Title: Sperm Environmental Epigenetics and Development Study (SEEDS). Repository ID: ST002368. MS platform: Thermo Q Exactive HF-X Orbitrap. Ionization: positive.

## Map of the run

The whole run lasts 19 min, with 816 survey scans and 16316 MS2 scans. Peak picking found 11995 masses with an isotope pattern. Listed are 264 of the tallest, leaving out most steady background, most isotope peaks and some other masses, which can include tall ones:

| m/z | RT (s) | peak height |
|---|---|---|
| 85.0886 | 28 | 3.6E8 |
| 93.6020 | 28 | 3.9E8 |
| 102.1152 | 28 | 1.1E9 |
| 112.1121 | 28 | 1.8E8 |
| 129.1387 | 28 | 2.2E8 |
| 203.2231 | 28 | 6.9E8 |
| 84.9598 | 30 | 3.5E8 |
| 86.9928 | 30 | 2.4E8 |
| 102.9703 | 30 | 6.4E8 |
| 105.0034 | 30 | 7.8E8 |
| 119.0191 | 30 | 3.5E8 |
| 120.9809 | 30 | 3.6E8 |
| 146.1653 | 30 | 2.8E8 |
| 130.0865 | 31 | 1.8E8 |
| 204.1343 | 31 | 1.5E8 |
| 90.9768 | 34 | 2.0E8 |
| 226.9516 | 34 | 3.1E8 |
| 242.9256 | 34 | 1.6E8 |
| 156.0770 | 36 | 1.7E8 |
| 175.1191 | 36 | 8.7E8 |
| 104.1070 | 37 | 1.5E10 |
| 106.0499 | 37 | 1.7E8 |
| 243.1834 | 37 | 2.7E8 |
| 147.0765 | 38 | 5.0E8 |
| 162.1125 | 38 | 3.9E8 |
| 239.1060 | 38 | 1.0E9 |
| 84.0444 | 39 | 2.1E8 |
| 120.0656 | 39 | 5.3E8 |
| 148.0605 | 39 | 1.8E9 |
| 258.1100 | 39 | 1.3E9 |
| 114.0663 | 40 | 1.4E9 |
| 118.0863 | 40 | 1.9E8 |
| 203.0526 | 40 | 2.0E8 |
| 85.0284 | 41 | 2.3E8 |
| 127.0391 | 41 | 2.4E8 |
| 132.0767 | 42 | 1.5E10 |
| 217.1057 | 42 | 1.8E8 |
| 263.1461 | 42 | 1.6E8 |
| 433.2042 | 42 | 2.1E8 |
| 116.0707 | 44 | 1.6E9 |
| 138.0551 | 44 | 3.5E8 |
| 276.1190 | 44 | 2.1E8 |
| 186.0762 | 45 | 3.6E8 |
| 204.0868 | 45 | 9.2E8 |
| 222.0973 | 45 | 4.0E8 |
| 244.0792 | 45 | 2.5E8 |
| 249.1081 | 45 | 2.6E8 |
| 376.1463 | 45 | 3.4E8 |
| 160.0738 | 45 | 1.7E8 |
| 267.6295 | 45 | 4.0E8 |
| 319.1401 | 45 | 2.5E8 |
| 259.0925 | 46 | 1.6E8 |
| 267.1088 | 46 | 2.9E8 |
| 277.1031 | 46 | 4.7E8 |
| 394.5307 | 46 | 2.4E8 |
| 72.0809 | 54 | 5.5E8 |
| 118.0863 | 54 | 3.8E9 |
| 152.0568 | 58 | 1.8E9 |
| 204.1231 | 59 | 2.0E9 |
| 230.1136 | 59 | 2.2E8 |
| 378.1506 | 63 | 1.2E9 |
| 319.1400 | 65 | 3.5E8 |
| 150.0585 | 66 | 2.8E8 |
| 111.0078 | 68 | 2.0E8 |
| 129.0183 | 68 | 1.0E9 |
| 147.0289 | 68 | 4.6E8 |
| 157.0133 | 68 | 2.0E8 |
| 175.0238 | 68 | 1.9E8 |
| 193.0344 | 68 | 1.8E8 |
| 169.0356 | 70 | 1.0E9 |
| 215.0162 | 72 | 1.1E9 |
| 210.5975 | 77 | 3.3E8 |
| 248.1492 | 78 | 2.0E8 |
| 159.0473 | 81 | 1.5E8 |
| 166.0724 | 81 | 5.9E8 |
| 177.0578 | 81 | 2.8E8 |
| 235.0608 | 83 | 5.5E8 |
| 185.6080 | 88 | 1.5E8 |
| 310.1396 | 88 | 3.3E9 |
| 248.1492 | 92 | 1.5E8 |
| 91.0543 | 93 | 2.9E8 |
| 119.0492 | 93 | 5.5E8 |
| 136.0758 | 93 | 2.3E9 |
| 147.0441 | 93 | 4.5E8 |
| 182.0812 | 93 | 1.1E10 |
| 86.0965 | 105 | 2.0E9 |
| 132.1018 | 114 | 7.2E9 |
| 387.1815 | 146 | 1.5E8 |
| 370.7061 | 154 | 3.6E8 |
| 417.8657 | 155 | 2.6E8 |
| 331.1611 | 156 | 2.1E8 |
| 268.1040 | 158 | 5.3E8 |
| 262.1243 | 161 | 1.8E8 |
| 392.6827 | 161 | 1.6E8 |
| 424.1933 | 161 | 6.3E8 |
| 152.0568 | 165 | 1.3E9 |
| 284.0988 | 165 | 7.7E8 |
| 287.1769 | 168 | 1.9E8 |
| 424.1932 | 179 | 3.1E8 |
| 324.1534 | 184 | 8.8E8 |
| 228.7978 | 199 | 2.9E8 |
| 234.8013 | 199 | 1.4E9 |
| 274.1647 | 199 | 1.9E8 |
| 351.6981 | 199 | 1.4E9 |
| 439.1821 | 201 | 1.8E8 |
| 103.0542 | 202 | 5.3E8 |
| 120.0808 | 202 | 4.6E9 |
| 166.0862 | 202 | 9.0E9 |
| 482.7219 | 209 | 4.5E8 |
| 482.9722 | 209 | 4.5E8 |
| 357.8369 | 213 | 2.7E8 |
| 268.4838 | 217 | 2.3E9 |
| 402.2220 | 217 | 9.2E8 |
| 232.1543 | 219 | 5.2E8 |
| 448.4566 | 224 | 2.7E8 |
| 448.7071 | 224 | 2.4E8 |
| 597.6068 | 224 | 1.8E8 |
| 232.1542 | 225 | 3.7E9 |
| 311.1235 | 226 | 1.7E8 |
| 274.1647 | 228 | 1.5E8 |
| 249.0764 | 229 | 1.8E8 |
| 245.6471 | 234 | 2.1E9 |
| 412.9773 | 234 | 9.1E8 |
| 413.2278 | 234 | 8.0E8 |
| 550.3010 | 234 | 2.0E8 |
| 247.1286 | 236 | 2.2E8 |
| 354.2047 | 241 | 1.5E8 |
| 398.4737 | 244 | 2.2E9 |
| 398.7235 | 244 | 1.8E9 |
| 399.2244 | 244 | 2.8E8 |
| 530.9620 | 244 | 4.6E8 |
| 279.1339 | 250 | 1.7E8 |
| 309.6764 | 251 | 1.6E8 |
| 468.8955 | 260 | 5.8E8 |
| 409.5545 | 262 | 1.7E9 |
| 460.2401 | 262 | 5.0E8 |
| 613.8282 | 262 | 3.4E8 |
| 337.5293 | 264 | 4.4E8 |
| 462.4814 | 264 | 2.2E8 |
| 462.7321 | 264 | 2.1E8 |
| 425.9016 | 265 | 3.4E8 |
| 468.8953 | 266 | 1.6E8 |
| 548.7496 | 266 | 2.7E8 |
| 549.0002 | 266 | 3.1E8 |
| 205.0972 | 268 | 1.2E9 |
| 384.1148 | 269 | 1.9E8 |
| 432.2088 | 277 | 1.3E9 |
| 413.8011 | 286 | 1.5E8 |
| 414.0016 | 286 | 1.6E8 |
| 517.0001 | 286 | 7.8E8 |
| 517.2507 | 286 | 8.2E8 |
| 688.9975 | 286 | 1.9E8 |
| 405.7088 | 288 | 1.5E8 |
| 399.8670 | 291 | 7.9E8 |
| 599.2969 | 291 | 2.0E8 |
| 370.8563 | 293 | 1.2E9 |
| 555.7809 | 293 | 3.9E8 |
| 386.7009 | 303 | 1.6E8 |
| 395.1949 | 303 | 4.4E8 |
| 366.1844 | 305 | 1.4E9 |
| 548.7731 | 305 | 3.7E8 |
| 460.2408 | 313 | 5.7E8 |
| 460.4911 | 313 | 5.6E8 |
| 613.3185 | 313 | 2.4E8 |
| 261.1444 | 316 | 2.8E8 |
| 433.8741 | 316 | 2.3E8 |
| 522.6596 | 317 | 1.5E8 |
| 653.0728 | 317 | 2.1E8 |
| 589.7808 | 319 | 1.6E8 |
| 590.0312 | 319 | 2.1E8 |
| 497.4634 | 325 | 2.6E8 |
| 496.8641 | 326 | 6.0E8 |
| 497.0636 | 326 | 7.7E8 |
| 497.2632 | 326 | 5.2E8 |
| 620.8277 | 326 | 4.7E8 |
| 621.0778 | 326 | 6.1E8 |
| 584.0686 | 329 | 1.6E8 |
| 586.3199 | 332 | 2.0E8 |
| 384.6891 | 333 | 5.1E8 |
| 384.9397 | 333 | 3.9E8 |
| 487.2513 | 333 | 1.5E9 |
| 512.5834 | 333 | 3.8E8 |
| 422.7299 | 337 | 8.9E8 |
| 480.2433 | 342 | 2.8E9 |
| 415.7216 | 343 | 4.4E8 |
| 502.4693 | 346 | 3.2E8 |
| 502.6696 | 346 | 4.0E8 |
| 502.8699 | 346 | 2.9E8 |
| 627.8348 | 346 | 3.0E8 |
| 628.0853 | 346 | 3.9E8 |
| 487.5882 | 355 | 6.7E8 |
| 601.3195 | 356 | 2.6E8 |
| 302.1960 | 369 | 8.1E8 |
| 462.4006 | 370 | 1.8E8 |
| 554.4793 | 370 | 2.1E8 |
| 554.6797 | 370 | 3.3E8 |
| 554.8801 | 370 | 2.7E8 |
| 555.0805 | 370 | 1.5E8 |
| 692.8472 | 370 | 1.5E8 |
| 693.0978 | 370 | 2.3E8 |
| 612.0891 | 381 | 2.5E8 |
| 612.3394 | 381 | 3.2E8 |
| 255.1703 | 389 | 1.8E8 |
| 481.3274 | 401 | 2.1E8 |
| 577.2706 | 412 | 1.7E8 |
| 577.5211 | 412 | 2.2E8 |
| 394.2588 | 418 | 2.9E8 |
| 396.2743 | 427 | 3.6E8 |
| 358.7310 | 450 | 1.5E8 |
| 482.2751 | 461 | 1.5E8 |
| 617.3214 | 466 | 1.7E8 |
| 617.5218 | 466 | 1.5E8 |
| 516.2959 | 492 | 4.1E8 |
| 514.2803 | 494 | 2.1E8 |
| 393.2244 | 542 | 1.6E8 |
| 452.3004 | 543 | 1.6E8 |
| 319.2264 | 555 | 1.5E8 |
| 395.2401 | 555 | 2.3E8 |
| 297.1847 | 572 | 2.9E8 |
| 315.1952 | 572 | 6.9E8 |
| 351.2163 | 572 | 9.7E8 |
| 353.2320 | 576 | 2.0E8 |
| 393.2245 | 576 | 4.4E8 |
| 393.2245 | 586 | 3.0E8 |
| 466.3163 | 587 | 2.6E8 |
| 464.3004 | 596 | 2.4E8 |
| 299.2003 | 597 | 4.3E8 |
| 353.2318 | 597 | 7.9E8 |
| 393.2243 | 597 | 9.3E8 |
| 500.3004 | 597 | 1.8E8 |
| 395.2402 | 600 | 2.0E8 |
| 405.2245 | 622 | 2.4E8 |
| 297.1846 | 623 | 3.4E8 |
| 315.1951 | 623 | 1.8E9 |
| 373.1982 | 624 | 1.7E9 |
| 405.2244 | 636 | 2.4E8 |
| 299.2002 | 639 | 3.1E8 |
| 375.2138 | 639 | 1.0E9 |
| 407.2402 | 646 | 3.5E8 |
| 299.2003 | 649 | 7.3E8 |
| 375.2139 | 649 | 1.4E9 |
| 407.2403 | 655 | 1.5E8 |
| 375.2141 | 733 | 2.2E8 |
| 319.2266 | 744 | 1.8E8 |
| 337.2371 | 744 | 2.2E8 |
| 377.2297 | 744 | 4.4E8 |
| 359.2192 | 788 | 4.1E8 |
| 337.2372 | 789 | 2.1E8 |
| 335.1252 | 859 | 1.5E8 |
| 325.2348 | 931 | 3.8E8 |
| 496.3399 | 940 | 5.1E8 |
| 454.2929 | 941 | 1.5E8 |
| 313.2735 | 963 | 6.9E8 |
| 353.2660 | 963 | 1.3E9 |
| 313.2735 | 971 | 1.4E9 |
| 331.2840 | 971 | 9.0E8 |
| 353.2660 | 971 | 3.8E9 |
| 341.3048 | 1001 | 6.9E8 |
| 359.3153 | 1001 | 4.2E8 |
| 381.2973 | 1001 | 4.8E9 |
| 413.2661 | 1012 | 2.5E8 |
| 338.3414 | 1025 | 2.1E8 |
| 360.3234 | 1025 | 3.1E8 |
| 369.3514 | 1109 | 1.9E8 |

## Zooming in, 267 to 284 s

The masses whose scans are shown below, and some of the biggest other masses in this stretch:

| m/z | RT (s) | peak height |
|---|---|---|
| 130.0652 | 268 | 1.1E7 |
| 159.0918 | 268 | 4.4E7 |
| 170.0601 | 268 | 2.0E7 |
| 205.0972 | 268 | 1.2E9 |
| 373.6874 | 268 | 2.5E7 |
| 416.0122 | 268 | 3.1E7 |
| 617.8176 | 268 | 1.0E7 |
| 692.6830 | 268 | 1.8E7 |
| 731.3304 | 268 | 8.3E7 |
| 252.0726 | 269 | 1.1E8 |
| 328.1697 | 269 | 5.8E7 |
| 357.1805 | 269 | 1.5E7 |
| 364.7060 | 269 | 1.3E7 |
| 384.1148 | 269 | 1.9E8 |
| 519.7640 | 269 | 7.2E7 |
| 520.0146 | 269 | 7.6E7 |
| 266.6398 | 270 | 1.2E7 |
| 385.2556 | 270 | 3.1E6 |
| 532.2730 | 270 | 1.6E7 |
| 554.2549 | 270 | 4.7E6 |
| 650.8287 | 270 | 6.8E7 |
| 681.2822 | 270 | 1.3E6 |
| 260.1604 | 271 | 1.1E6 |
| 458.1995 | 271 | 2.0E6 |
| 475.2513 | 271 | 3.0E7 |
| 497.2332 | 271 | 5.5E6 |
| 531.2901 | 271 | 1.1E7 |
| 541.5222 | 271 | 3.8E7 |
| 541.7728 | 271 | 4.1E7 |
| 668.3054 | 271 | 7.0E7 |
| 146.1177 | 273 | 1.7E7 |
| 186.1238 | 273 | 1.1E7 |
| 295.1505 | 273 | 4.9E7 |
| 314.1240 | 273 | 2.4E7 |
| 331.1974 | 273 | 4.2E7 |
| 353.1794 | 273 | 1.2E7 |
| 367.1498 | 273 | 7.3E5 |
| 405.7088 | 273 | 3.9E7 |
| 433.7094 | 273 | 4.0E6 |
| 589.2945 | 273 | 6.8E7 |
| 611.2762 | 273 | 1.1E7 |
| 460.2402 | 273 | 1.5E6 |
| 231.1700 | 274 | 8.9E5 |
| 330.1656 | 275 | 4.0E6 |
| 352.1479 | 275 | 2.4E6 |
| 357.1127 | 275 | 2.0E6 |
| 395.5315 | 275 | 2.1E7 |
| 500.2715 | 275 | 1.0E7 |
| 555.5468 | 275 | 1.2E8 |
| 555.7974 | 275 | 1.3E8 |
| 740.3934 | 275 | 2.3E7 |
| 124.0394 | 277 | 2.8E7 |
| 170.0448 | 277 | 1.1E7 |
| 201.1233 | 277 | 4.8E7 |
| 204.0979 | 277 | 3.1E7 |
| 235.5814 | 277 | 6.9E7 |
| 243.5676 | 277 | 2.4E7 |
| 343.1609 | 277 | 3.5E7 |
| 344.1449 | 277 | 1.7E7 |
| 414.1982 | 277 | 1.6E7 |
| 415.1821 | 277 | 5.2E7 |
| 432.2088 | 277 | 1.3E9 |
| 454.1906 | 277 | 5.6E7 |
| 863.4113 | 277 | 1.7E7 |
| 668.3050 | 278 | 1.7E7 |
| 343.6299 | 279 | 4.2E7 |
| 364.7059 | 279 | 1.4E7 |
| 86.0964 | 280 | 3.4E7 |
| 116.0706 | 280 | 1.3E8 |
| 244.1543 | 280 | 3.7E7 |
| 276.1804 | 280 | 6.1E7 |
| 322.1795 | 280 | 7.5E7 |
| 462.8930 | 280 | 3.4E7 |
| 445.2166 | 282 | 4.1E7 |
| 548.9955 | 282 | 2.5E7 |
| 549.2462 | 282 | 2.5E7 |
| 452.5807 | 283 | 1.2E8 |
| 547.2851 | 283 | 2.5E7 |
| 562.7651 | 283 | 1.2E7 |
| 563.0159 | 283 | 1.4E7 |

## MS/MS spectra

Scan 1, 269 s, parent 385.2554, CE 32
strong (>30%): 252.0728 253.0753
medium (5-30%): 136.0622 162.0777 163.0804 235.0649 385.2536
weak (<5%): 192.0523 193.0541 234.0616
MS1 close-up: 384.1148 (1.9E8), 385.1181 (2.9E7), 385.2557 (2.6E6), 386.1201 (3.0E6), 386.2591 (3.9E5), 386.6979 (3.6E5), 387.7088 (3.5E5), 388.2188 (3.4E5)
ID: Ion formula probably C17H33N6O4+. Much of the strong signal is not assigned to this ion. The spectrum may be mixed.

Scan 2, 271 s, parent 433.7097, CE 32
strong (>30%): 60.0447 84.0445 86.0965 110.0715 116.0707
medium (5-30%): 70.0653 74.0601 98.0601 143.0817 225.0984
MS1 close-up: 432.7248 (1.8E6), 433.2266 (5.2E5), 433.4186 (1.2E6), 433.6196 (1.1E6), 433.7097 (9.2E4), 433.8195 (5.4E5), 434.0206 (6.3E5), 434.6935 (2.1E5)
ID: Fragments with one fitting formula: 143.0817 C6H11N2O2+, 116.0707 C5H10NO2+, 110.0715 C5H8N3+, 98.0601 C5H8NO+, 86.0965 C5H12N+, 84.0445 C4H6NO+, 74.0601 C3H8NO+, 70.0653 C4H8N+, 60.0447 C2H6NO+. The spectrum may be mixed.

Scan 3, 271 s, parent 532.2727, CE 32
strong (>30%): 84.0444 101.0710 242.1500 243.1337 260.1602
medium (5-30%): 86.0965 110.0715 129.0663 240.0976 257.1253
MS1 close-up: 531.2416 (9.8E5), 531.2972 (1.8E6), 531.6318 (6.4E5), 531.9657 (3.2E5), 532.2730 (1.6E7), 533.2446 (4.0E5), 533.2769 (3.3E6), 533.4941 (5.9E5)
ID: Ion C21H38N7O9+, likely [M+H]+ of C21H37N7O9; structure open.
Assigned peaks:
  m/z 84.0444 C4H6NO+
  m/z 86.0965 C5H12N+
  m/z 101.0710 C4H9N2O+
  m/z 110.0715 C5H8N3+
  m/z 129.0663 C5H9N2O2+
  m/z 240.0976 C10H14N3O4+
  m/z 242.1500 C11H20N3O3+
  m/z 243.1337 C11H19N2O4+
  m/z 257.1253 C10H17N4O4+
  m/z 260.1602 C11H22N3O4+

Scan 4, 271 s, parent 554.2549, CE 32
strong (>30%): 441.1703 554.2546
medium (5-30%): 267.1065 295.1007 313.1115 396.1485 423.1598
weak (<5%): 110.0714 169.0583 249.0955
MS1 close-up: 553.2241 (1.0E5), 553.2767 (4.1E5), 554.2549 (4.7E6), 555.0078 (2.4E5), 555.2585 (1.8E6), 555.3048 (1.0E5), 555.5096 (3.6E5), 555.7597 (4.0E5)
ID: Comes out with scan 3, and together they fit one molecule, C21H37N7O9, as [M+H]+ there and [M+Na]+ here. The ion is then C21H37N7NaO9+.
Assigned peaks:
  m/z 110.0714 C5H8N3+
  m/z 169.0583 C5H10N2NaO3+
  m/z 267.1065 C9H16N4NaO4+
  m/z 423.1598 C15H24N6NaO7+
  m/z 441.1703 C15H26N6NaO8+
  m/z 554.2546 C21H37N7NaO9+ (precursor)

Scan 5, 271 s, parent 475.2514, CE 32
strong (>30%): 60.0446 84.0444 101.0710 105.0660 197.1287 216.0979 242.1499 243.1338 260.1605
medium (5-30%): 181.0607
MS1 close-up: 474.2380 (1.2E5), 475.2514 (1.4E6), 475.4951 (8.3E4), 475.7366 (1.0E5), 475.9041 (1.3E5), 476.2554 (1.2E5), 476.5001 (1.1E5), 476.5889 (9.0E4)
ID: Ion C19H35N6O8+, likely [M+H]+ of C19H34N6O8; structure open.
Assigned peaks:
  m/z 60.0446 C2H6NO+
  m/z 84.0444 C4H6NO+
  m/z 101.0710 C4H9N2O+
  m/z 105.0660 C3H9N2O2+
  m/z 181.0607 C8H9N2O3+
  m/z 197.1287 C10H17N2O2+
  m/z 216.0979 C8H14N3O4+
  m/z 242.1499 C11H20N3O3+
  m/z 243.1338 C11H19N2O4+
  m/z 260.1605 C11H22N3O4+
Chance of each structure for C19H34N6O8 [M+H]+:
  CC(C)CC(NC(=O)C(CCC(N)=O)NC(=O)C(CCC(N)=O)NC(=O)C(N)CO)C(=O)O (in silico), p=0.13
  other, p=0.87

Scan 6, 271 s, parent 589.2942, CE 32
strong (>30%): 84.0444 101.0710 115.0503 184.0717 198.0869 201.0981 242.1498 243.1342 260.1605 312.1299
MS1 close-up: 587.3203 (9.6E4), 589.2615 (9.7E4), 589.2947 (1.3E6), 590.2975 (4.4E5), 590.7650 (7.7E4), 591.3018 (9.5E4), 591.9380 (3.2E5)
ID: Ranked ion formulas (unconfirmed): C23H41N8O10+, score 0.32. Fragments with one fitting formula: 115.0503 C4H7N2O2+, 101.0710 C4H9N2O+, 84.0444 C4H6NO+.

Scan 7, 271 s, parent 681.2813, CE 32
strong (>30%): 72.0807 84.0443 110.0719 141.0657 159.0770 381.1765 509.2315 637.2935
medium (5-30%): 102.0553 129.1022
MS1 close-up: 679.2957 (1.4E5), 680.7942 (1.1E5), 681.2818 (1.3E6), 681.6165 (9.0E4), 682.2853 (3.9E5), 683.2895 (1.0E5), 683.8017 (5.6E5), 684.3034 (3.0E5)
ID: Precursor loses CO2 to 637.2935. Fragments with one fitting formula: 159.0770 C6H11N2O3+, 141.0657 C6H9N2O2+, 129.1022 C6H13N2O+, 102.0553 C4H8NO2+, 84.0443 C4H6NO+, 72.0807 C4H10N+.

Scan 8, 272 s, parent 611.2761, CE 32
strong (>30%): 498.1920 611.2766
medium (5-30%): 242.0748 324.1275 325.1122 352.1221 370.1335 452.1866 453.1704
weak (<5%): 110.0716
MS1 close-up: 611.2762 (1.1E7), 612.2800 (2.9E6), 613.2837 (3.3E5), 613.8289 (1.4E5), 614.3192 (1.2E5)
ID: Ion C23H40N8NaO10+, likely [M+Na]+ of C23H40N8O10; structure open.
Assigned peaks:
  m/z 110.0716 C5H8N3+
  m/z 242.0748 C7H13N3NaO5+
  m/z 370.1335 C12H21N5NaO7+
  m/z 452.1866 C16H27N7NaO7+
  m/z 498.1920 C17H29N7NaO9+
  m/z 611.2766 C23H40N8NaO10+ (precursor)

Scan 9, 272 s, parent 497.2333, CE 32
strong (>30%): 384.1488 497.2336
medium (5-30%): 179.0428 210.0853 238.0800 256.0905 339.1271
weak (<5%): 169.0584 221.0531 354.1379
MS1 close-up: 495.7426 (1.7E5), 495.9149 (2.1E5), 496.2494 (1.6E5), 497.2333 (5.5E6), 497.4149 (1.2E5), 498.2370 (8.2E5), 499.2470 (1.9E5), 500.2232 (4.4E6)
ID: Elutes with scan 5, and together they fit one molecule, C19H34N6O8, as [M+H]+ there and [M+Na]+ here. That would make the ion C19H34N6NaO8+.
Assigned peaks:
  m/z 169.0584 C5H10N2NaO3+
  m/z 179.0428 C6H8N2NaO3+
  m/z 210.0853 C7H13N3NaO3+
  m/z 221.0531 C8H10N2NaO4+
  m/z 238.0800 C8H13N3NaO4+
  m/z 256.0905 C8H15N3NaO5+
  m/z 354.1379 C12H21N5NaO6+
  m/z 384.1488 C13H23N5NaO7+
  m/z 497.2336 C19H34N6NaO8+ (precursor)

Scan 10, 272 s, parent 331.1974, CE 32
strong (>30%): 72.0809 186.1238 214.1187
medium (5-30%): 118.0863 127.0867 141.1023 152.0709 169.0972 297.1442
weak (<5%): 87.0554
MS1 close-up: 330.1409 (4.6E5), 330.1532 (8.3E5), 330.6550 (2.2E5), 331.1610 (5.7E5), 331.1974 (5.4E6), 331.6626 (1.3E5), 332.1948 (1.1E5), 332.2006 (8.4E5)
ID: [M+H]+ of C14H26N4O5; a weak lead is Asn-Val-Val, CC(C)C(NC(=O)C(NC(=O)C(N)CC(N)=O)C(C)C)C(=O)O or something close to it.
Assigned peaks:
  m/z 72.0809 C4H10N+
  m/z 118.0863 C5H12NO2+
  m/z 127.0867 C6H11N2O+
  m/z 141.1023 C7H13N2O+
  m/z 152.0709 C8H10NO2+
  m/z 169.0972 C8H13N2O2+
  m/z 186.1238 C8H16N3O2+
  m/z 214.1187 C9H16N3O3+

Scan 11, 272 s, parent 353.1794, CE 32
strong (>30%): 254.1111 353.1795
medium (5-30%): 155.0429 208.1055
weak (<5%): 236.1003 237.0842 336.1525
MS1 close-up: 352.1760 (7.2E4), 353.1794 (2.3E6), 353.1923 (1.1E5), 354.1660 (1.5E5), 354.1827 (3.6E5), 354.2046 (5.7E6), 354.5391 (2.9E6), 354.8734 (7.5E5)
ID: Comes out with scan 10, and the two masses fit one molecule, C14H26N4O5, as [M+H]+ there and [M+Na]+ here. [M+Na]+ of C14H26N4O5; a weak lead is Asn-Val-Val, CC(C)C(NC(=O)C(NC(=O)C(N)CC(N)=O)C(C)C)C(=O)O or something close to it.
Assigned peaks:
  m/z 155.0429 C4H8N2NaO3+
  m/z 208.1055 C8H15N3NaO2+
  m/z 236.1003 C9H15N3NaO3+
  m/z 254.1111 C9H17N3NaO4+
  m/z 353.1795 C14H26N4NaO5+ (precursor)

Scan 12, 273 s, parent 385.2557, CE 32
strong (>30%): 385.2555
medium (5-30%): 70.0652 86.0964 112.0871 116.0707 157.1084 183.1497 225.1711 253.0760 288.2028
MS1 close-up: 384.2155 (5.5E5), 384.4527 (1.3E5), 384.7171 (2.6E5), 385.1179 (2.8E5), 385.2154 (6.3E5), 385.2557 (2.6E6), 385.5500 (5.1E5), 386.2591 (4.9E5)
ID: Ion C17H33N6O4+, likely [M+H]+ of C17H32N6O4; structure open.
Assigned peaks:
  m/z 70.0652 C4H8N+
  m/z 86.0964 C5H12N+
  m/z 112.0871 C5H10N3+
  m/z 116.0707 C5H10NO2+
  m/z 157.1084 C6H13N4O+
  m/z 183.1497 C10H19N2O+
  m/z 225.1711 C11H21N4O+
  m/z 288.2028 C12H26N5O3+
  m/z 385.2555 C17H33N6O4+ (precursor)
Chance of each structure for C17H32N6O4 [M+H]+:
  Arg-Ile-Pro, CCC(C)C(NC(=O)C(N)CCCN=C(N)N)C(=O)N1CCCC1C(=O)O, p=0.11
  other, p=0.89

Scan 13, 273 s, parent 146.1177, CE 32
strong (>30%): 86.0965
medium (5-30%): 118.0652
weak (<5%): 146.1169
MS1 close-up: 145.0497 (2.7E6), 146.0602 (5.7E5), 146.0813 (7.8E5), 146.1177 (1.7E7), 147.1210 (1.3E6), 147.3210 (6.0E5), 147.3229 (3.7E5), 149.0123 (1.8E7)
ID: Composition C7H16NO2+; not identified further.
Assigned peaks:
  m/z 86.0965 C5H12N+
  m/z 146.1169 C7H16NO2+ (precursor)

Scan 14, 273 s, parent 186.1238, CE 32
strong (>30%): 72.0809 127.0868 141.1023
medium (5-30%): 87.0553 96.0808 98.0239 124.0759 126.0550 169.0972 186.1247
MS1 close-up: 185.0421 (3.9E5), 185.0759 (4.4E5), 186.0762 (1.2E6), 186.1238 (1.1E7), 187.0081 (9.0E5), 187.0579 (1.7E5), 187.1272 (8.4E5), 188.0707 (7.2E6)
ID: Elutes with scan 10, which has this ion among its fragments, so it may be a piece formed before the scan. From this scan alone: Ion formula probably C8H16N3O2+.
Assigned peaks:
  m/z 72.0809 C4H10N+
  m/z 87.0553 C3H7N2O+
  m/z 96.0808 C6H10N+
  m/z 98.0239 C4H4NO2+
  m/z 124.0759 C7H10NO+
  m/z 126.0550 C6H8NO2+
  m/z 127.0868 C6H11N2O+
  m/z 141.1023 C7H13N2O+
  m/z 169.0972 C8H13N2O2+
  m/z 186.1247 C8H16N3O2+ (precursor)

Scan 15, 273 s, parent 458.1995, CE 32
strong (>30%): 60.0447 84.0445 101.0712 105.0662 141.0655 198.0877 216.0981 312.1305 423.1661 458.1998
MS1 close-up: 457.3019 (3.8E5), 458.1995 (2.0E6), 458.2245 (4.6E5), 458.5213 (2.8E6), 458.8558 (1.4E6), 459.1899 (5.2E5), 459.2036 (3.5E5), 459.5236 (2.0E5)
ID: Ion C17H28N7O8+, likely [M+H]+ of C17H27N7O8; structure open.
Assigned peaks:
  m/z 60.0447 C2H6NO+
  m/z 84.0445 C4H6NO+
  m/z 101.0712 C4H9N2O+
  m/z 105.0662 C3H9N2O2+
  m/z 141.0655 C6H9N2O2+
  m/z 198.0877 C8H12N3O3+
  m/z 216.0981 C8H14N3O4+
  m/z 312.1305 C12H18N5O5+
  m/z 458.1998 C17H28N7O8+ (precursor)

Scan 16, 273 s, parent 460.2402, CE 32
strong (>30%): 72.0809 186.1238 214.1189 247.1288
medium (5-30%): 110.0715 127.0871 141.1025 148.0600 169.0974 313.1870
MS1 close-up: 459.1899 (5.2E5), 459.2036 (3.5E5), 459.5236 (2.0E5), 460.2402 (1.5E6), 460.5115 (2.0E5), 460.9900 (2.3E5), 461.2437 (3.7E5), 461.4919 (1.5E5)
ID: Ion C19H34N5O8+, likely [M+H]+ of C19H33N5O8; structure open. Class: Polypeptides.
Assigned peaks:
  m/z 72.0809 C4H10N+
  m/z 110.0715 C5H8N3+
  m/z 127.0871 C6H11N2O+
  m/z 141.1025 C7H13N2O+
  m/z 148.0600 C5H10NO4+
  m/z 169.0974 C8H13N2O2+
  m/z 186.1238 C8H16N3O2+
  m/z 214.1189 C9H16N3O3+
  m/z 247.1288 C10H19N2O5+
Chance of each structure for C19H33N5O8 [M+H]+:
  CC(C)C(NC(=O)C(N)CC(N)=O)C(=O)NC(C(=O)NC(CCC(=O)O)C(=O)O)C(C)C (in silico), p=0.19
  other, p=0.81

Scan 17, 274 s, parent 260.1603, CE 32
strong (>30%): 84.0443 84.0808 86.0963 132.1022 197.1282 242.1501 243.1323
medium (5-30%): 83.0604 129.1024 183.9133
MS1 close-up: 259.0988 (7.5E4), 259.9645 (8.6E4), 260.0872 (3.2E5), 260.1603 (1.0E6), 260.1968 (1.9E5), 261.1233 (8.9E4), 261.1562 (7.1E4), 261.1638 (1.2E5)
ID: Comes out with scan 3, which has this ion among its fragments, so it may be a piece broken off in the ion source. Without that clue: Composition C11H22N3O4+; not identified further.
Assigned peaks:
  m/z 83.0604 C4H7N2+
  m/z 84.0443 C4H6NO+
  m/z 84.0808 C5H10N+
  m/z 86.0963 C5H12N+
  m/z 129.1024 C6H13N2O+
  m/z 132.1022 C6H14NO2+
  m/z 197.1282 C10H17N2O2+
  m/z 242.1501 C11H20N3O3+

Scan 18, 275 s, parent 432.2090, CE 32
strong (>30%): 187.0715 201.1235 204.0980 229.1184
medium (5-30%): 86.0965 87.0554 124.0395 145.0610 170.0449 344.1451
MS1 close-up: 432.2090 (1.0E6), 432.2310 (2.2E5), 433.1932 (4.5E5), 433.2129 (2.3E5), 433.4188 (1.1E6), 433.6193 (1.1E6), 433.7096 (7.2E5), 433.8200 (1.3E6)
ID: Ion C17H30N5O8+, likely [M+H]+ of C17H29N5O8; structure open. Class: Polypeptides.
Assigned peaks:
  m/z 86.0965 C5H12N+
  m/z 87.0554 C3H7N2O+
  m/z 124.0395 C6H6NO2+
  m/z 145.0610 C5H9N2O3+
  m/z 170.0449 C7H8NO4+
  m/z 187.0715 C7H11N2O4+
  m/z 201.1235 C9H17N2O3+
  m/z 204.0980 C7H14N3O4+
  m/z 229.1184 C10H17N2O4+
  m/z 344.1451 C14H22N3O7+

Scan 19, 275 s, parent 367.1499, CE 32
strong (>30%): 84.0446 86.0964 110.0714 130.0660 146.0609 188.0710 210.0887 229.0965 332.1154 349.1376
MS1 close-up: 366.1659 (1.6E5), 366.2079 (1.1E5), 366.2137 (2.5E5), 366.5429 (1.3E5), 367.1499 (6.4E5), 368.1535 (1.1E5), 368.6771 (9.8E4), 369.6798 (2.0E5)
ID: Ion formula probably C17H23N2O7+.
Assigned peaks:
  m/z 84.0446 C4H6NO+
  m/z 86.0964 C5H12N+
  m/z 130.0660 C9H8N+
  m/z 146.0609 C9H8NO+
  m/z 188.0710 C11H10NO2+
  m/z 210.0887 C11H14O4+•
  m/z 229.0965 C13H13N2O2+

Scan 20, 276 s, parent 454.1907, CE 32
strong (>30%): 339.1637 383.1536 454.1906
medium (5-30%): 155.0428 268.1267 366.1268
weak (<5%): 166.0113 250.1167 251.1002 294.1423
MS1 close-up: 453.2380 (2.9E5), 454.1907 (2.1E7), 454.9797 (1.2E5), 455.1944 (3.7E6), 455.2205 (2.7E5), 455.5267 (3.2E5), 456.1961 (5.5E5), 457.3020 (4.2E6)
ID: Elutes with scan 18, and together they fit one molecule, C17H29N5O8, as [M+H]+ there and [M+Na]+ here. That would make the ion C17H29N5NaO8+.
Assigned peaks:
  m/z 155.0428 C4H8N2NaO3+
  m/z 166.0113 C5H5NNaO4+
  m/z 250.1167 C10H17N3NaO3+
  m/z 251.1002 C10H16N2NaO4+
  m/z 268.1267 C10H19N3NaO4+
  m/z 294.1423 C12H21N3NaO4+
  m/z 339.1637 C13H24N4NaO5+
  m/z 366.1268 C14H21N3NaO7+
  m/z 383.1536 C14H24N4NaO7+
  m/z 454.1906 C17H29N5NaO8+ (precursor)

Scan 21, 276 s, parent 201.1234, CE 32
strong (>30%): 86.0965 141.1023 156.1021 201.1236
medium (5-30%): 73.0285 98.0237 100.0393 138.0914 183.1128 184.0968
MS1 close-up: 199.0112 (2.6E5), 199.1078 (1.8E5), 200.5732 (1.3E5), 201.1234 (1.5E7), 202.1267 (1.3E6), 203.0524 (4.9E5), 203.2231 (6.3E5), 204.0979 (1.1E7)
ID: Composition C9H17N2O3+; not identified further.
Assigned peaks:
  m/z 73.0285 C3H5O2+
  m/z 86.0965 C5H12N+
  m/z 98.0237 C4H4NO2+
  m/z 100.0393 C4H6NO2+
  m/z 138.0914 C8H12NO+
  m/z 141.1023 C7H13N2O+
  m/z 156.1021 C8H14NO2+
  m/z 183.1128 C9H15N2O2+
  m/z 184.0968 C9H14NO3+
  m/z 201.1236 C9H17N2O3+ (precursor)

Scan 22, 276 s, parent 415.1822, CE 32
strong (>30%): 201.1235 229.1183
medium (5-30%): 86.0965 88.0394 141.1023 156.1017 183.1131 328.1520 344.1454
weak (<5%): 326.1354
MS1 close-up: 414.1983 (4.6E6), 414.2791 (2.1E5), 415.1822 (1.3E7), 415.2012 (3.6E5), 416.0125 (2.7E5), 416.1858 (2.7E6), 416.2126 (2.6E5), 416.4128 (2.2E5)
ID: Appears at about the same time as scan 18, and together they fit one molecule, C17H29N5O8, as [M+H]+ there and [M+H-NH3]+ here. So this ion is probably C17H27N4O8+.
Assigned peaks:
  m/z 86.0965 C5H12N+
  m/z 88.0394 C3H6NO2+
  m/z 141.1023 C7H13N2O+
  m/z 156.1017 C8H14NO2+
  m/z 183.1131 C9H15N2O2+
  m/z 201.1235 C9H17N2O3+
  m/z 229.1183 C10H17N2O4+
  m/z 326.1354 C14H20N3O6+
  m/z 344.1454 C14H22N3O7+
Chance of each structure:
  CC(C)CC1NC(=O)C(CC(=O)O)NC(=O)C(C)NC(=O)C(CC(=O)O)NC1=O as [M+H]+ (in silico), p=0.05
  CC(C)CC(NC(=O)C(N)CC(=O)O)C(=O)NC(CC(=O)O)C(=O)NC(C)C(=O)O as [M+H-H2O]+ (in silico), p=0.03
  CC(C)CC1NC(=O)C(CC(=O)O)NC(=O)C(CC(=O)O)NC(=O)C(C)NC1=O as [M+H]+ (in silico), p=0.03
  other, p=0.89

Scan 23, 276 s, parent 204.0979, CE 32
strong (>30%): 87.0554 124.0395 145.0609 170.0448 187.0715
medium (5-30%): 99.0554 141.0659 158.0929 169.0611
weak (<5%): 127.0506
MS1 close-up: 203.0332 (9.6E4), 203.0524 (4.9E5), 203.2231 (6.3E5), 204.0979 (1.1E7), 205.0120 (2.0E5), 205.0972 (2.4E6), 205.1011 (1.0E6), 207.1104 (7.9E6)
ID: [M+H]+ of C7H13N3O4; a weak lead is Asn-Ala, CC(NC(=O)C(N)CC(N)=O)C(=O)O or something close to it.
Assigned peaks:
  m/z 87.0554 C3H7N2O+
  m/z 99.0554 C4H7N2O+
  m/z 124.0395 C6H6NO2+
  m/z 127.0506 C5H7N2O2+
  m/z 141.0659 C6H9N2O2+
  m/z 145.0609 C5H9N2O3+
  m/z 158.0929 C6H12N3O2+
  m/z 169.0611 C7H9N2O3+
  m/z 187.0715 C7H11N2O4+
Chance of each structure for C7H13N3O4 [M+H]+:
  Asn-Ala, CC(NC(=O)C(N)CC(N)=O)C(=O)O, p=0.44
  other, p=0.56

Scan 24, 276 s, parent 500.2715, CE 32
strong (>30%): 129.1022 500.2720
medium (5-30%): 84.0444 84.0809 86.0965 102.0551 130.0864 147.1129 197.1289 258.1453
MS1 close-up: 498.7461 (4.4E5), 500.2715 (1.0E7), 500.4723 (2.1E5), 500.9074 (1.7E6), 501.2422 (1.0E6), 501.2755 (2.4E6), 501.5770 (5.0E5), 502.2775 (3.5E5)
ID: Ion C22H38N5O8+, likely [M+H]+ of C22H37N5O8; structure open. Class: Polypeptides.
Assigned peaks:
  m/z 84.0444 C4H6NO+
  m/z 84.0809 C5H10N+
  m/z 86.0965 C5H12N+
  m/z 102.0551 C4H8NO2+
  m/z 129.1022 C6H13N2O+
  m/z 130.0864 C6H12NO2+
  m/z 147.1129 C6H15N2O2+
  m/z 197.1289 C10H17N2O2+
  m/z 258.1453 C11H20N3O4+
  m/z 500.2720 C22H38N5O8+ (precursor)

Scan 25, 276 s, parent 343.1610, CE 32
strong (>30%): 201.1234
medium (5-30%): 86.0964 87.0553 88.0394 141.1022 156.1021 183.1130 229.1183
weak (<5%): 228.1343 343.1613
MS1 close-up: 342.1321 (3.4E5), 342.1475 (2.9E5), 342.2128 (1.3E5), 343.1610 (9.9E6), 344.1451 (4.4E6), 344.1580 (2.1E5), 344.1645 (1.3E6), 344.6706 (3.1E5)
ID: Ion formula probably C14H23N4O6+.
Assigned peaks:
  m/z 86.0964 C5H12N+
  m/z 87.0553 C3H7N2O+
  m/z 88.0394 C3H6NO2+
  m/z 141.1022 C7H13N2O+
  m/z 156.1021 C8H14NO2+
  m/z 183.1130 C9H15N2O2+
  m/z 201.1234 C9H17N2O3+
  m/z 228.1343 C10H18N3O3+
  m/z 229.1183 C10H17N2O4+
  m/z 343.1613 C14H23N4O6+ (precursor)

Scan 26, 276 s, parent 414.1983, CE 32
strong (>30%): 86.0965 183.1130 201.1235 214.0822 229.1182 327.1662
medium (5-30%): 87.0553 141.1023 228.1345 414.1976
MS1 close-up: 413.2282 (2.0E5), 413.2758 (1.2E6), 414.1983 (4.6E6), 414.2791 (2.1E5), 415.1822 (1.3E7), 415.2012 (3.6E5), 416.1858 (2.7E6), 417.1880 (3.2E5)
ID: Comes out with scan 18, and together they fit one molecule, C17H29N5O8, as [M+H]+ there and [M+H-H2O]+ here. So this ion is probably C17H28N5O7+.
Assigned peaks:
  m/z 86.0965 C5H12N+
  m/z 87.0553 C3H7N2O+
  m/z 141.1023 C7H13N2O+
  m/z 183.1130 C9H15N2O2+
  m/z 201.1235 C9H17N2O3+
  m/z 214.0822 C8H12N3O4+
  m/z 228.1345 C10H18N3O3+
  m/z 229.1182 C10H17N2O4+
  m/z 327.1662 C14H23N4O5+
  m/z 414.1976 C17H28N5O7+ (precursor)

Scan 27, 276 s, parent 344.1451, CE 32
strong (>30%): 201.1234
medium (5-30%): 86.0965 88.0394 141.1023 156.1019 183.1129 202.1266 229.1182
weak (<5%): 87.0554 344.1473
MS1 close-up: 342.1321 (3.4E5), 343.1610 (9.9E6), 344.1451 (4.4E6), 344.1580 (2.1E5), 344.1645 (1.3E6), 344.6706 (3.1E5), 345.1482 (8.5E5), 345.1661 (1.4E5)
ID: Ion C14H22N3O7+, likely [M+H-H2O]+ of C14H23N3O8; structure open.
Assigned peaks:
  m/z 86.0965 C5H12N+
  m/z 87.0554 C3H7N2O+
  m/z 88.0394 C3H6NO2+
  m/z 141.1023 C7H13N2O+
  m/z 156.1019 C8H14NO2+
  m/z 183.1129 C9H15N2O2+
  m/z 201.1234 C9H17N2O3+
  m/z 229.1182 C10H17N2O4+
  m/z 344.1473 C14H22N3O7+ (precursor)
Chance of each structure for C14H23N3O8 [M+H-H2O]+:
  Asp-Leu-Asp, CC(C)CC(NC(=O)C(N)CC(=O)O)C(=O)NC(CC(=O)O)C(=O)O, p=0.19
  other, p=0.81

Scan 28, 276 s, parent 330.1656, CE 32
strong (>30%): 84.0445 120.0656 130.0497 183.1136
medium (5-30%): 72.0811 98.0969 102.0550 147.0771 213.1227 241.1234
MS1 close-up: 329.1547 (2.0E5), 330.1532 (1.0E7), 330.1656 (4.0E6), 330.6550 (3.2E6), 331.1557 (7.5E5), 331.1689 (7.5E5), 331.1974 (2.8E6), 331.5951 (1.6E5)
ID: Ion formula probably C14H24N3O6+. The spectrum may be mixed.
Assigned peaks:
  m/z 72.0811 C4H10N+
  m/z 84.0445 C4H6NO+
  m/z 98.0969 C6H12N+
  m/z 102.0550 C4H8NO2+
  m/z 120.0656 C4H10NO3+
  m/z 130.0497 C5H8NO3+
  m/z 147.0771 C5H11N2O3+
  m/z 183.1136 C9H15N2O2+
  m/z 213.1227 C10H17N2O3+

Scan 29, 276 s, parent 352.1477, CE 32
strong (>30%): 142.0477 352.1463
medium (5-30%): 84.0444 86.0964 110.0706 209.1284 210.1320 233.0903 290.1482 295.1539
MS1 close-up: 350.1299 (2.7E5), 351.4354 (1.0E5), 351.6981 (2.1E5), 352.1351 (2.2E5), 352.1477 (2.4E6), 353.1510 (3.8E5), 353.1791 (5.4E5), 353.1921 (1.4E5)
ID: Composition C14H23N3NaO6+; not identified further. This ion alone may not settle the call.
Assigned peaks:
  m/z 84.0444 C4H6NO+
  m/z 86.0964 C5H12N+
  m/z 110.0706 C5H8N3+
  m/z 142.0477 C4H9NNaO3+
  m/z 209.1284 C11H17N2O2+
  m/z 233.0903 C10H14N2NaO3+
  m/z 290.1482 C13H21N3NaO3+
  m/z 295.1539 C14H21N3O4+•
  m/z 352.1463 C14H23N3NaO6+ (precursor)

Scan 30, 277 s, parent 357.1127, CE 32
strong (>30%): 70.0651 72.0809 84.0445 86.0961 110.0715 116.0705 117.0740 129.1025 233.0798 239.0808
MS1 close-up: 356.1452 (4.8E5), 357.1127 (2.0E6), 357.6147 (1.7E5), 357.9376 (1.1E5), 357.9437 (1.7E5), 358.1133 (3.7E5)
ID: Fragments with one fitting formula: 129.1025 C6H13N2O+, 116.0705 C5H10NO2+, 110.0715 C5H8N3+, 86.0961 C5H12N+, 84.0445 C4H6NO+, 72.0809 C4H10N+, 70.0651 C4H8N+.

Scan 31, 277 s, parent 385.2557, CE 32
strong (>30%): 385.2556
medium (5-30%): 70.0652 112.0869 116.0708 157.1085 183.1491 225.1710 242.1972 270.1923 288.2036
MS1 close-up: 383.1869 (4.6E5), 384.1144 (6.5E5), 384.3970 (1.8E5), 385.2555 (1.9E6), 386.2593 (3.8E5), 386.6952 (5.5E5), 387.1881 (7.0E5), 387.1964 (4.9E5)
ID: Ion C17H33N6O4+, likely [M+H]+ of C17H32N6O4; structure open. Class: Carboxylic acids and derivatives.
Assigned peaks:
  m/z 70.0652 C4H8N+
  m/z 112.0869 C5H10N3+
  m/z 116.0708 C5H10NO2+
  m/z 157.1085 C6H13N4O+
  m/z 183.1491 C10H19N2O+
  m/z 225.1710 C11H21N4O+
  m/z 242.1972 C11H24N5O+
  m/z 270.1923 C12H24N5O2+
  m/z 288.2036 C12H26N5O3+
  m/z 385.2556 C17H33N6O4+ (precursor)
Chance of each structure for C17H32N6O4 [M+H]+:
  Arg-Ile-Pro, CCC(C)C(NC(=O)C(N)CCCN=C(N)N)C(=O)N1CCCC1C(=O)O, p=0.11
  other, p=0.89

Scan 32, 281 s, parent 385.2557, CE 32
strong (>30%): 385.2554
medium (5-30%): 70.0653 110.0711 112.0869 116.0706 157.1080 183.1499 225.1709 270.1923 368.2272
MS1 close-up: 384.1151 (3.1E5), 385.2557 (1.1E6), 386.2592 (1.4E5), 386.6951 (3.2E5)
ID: Ion C17H33N6O4+, likely [M+H]+ of C17H32N6O4; structure open. Class: Carboxylic acids and derivatives.
Assigned peaks:
  m/z 70.0653 C4H8N+
  m/z 110.0711 C5H8N3+
  m/z 112.0869 C5H10N3+
  m/z 116.0706 C5H10NO2+
  m/z 157.1080 C6H13N4O+
  m/z 183.1499 C10H19N2O+
  m/z 225.1709 C11H21N4O+
  m/z 270.1923 C12H24N5O2+
  m/z 385.2554 C17H33N6O4+ (precursor)
Chance of each structure for C17H32N6O4 [M+H]+:
  Arg-Ile-Pro, CCC(C)C(NC(=O)C(N)CCCN=C(N)N)C(=O)N1CCCC1C(=O)O, p=0.11
  other, p=0.89

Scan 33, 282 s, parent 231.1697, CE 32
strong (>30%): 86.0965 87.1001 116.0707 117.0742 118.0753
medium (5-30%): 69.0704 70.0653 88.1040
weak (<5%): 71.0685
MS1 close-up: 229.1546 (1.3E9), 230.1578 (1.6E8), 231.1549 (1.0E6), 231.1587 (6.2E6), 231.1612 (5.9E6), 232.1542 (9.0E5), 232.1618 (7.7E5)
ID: Ion C11H23N2O3+, likely [M+H]+ of C11H22N2O3; structure open. The spectrum may be mixed.

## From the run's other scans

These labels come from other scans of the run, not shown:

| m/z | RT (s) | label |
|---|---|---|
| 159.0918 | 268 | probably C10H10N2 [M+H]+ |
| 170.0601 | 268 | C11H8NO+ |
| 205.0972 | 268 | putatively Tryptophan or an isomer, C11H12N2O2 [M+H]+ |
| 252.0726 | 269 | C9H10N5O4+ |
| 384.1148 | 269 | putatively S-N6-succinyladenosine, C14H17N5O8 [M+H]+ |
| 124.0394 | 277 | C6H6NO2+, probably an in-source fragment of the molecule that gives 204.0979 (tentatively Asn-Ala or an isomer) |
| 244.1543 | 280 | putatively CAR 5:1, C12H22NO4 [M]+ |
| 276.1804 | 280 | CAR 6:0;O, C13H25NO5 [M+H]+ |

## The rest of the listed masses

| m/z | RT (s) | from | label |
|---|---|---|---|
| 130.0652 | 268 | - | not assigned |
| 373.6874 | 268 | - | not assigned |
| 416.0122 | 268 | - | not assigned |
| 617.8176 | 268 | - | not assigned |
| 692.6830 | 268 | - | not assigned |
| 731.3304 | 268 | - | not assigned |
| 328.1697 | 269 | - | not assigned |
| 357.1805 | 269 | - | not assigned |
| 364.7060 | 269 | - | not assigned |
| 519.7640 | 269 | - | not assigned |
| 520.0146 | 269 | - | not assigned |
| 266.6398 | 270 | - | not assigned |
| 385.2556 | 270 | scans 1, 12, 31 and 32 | probably C17H32N6O4 [M+H]+ |
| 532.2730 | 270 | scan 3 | probably C21H37N7O9 [M+H]+ |
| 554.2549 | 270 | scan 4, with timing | probably [M+Na]+ of the molecule that gives 532.2730 (C21H37N7O9) |
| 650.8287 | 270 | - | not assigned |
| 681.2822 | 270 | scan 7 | not assigned |
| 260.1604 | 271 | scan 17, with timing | C11H22N3O4+, probably an in-source fragment of the molecule that gives 475.2513 (C19H34N6O8) |
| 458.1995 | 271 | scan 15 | probably C17H27N7O8 [M+H]+ |
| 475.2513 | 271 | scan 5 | probably C19H34N6O8 [M+H]+ |
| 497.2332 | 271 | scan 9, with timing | probably [M+Na]+ of the molecule that gives 475.2513 (C19H34N6O8) |
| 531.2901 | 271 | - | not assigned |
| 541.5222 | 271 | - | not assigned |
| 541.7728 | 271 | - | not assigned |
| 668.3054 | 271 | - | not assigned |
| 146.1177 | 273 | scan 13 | C7H16NO2+ |
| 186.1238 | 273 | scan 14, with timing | C8H16N3O2+, probably an in-source fragment of the molecule that gives 331.1974 (tentatively Asn-Val-Val or an isomer) |
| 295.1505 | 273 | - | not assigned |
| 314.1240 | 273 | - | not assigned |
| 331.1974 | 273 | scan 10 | tentatively Asn-Val-Val or an isomer, C14H26N4O5 [M+H]+ |
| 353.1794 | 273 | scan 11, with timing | probably [M+Na]+ of the molecule that gives 331.1974 (tentatively Asn-Val-Val or an isomer) |
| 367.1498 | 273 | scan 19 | tentatively C17H23N2O7+ |
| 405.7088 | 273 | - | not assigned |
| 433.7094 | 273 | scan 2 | not assigned |
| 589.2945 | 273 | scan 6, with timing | probably [M+H]+ of the molecule that gives 611.2762 (C23H40N8O10) |
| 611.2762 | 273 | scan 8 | probably C23H40N8O10 [M+Na]+ |
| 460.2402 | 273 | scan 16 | probably C19H33N5O8 [M+H]+ |
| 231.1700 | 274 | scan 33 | probably C11H22N2O3 [M+H]+ (the spectrum may be mixed) |
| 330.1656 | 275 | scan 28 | tentatively C14H24N3O6+ (the spectrum may be mixed) |
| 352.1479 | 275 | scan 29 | probably C14H23N3NaO6+ |
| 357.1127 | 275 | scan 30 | not assigned |
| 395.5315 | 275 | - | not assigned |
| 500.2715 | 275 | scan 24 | probably C22H37N5O8 [M+H]+ |
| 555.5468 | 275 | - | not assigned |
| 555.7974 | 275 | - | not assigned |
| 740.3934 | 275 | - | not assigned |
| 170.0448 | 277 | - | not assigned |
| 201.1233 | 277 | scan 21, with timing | C9H17N2O3+, probably an in-source fragment of the molecule that gives 343.1609 (tentatively C14H23N4O6+) |
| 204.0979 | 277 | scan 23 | tentatively Asn-Ala or an isomer, C7H13N3O4 [M+H]+ |
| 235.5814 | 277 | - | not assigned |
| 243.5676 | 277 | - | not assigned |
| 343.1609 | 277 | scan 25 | tentatively C14H23N4O6+ |
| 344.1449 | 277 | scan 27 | probably C14H23N3O8 [M+H-H2O]+ |
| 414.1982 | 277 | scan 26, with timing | probably [M+H-H2O]+ of the molecule that gives 432.2088 (C17H29N5O8) |
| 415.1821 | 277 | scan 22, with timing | probably [M+H-NH3]+ of the molecule that gives 432.2088 (C17H29N5O8) |
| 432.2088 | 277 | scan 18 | probably C17H29N5O8 [M+H]+ |
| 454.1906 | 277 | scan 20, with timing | probably [M+Na]+ of the molecule that gives 432.2088 (C17H29N5O8) |
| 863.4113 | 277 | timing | probably [2M+H]+ of the molecule that gives 432.2088 (C17H29N5O8) |
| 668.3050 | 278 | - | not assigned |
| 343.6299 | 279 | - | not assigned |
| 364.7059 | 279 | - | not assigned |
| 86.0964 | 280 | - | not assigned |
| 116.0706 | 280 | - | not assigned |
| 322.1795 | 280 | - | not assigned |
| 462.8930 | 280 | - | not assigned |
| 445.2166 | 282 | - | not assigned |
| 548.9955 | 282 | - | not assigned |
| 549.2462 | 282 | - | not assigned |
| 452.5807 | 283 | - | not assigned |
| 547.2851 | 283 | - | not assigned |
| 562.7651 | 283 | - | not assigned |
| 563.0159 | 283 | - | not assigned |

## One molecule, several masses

- At 270 s, 2 masses probably come from one molecule, C21H37N7O9: 532.2730 [M+H]+ and 554.2549 [M+Na]+.
- At 271 s, 3 masses probably come from one molecule, C19H34N6O8: 475.2513 [M+H]+, 497.2332 [M+Na]+ and 260.1604 fragment.
- At 273 s, 3 masses probably come from one molecule, tentatively Asn-Val-Val or an isomer (C14H26N4O5): 331.1974 [M+H]+, 353.1794 [M+Na]+ and 186.1238 fragment.
- At 273 s, 2 masses probably come from one molecule, C23H40N8O10: 611.2762 [M+Na]+ and 589.2945 [M+H]+.
- At 277 s, 2 masses probably come from one molecule, tentatively Asn-Ala or an isomer (C7H13N3O4): 204.0979 [M+H]+ and 124.0394 fragment.
- At 277 s, 5 masses probably come from one molecule, C17H29N5O8: 432.2088 [M+H]+, 454.1906 [M+Na]+, 414.1982 [M+H-H2O]+, 863.4113 [2M+H]+ and 415.1821 [M+H-NH3]+.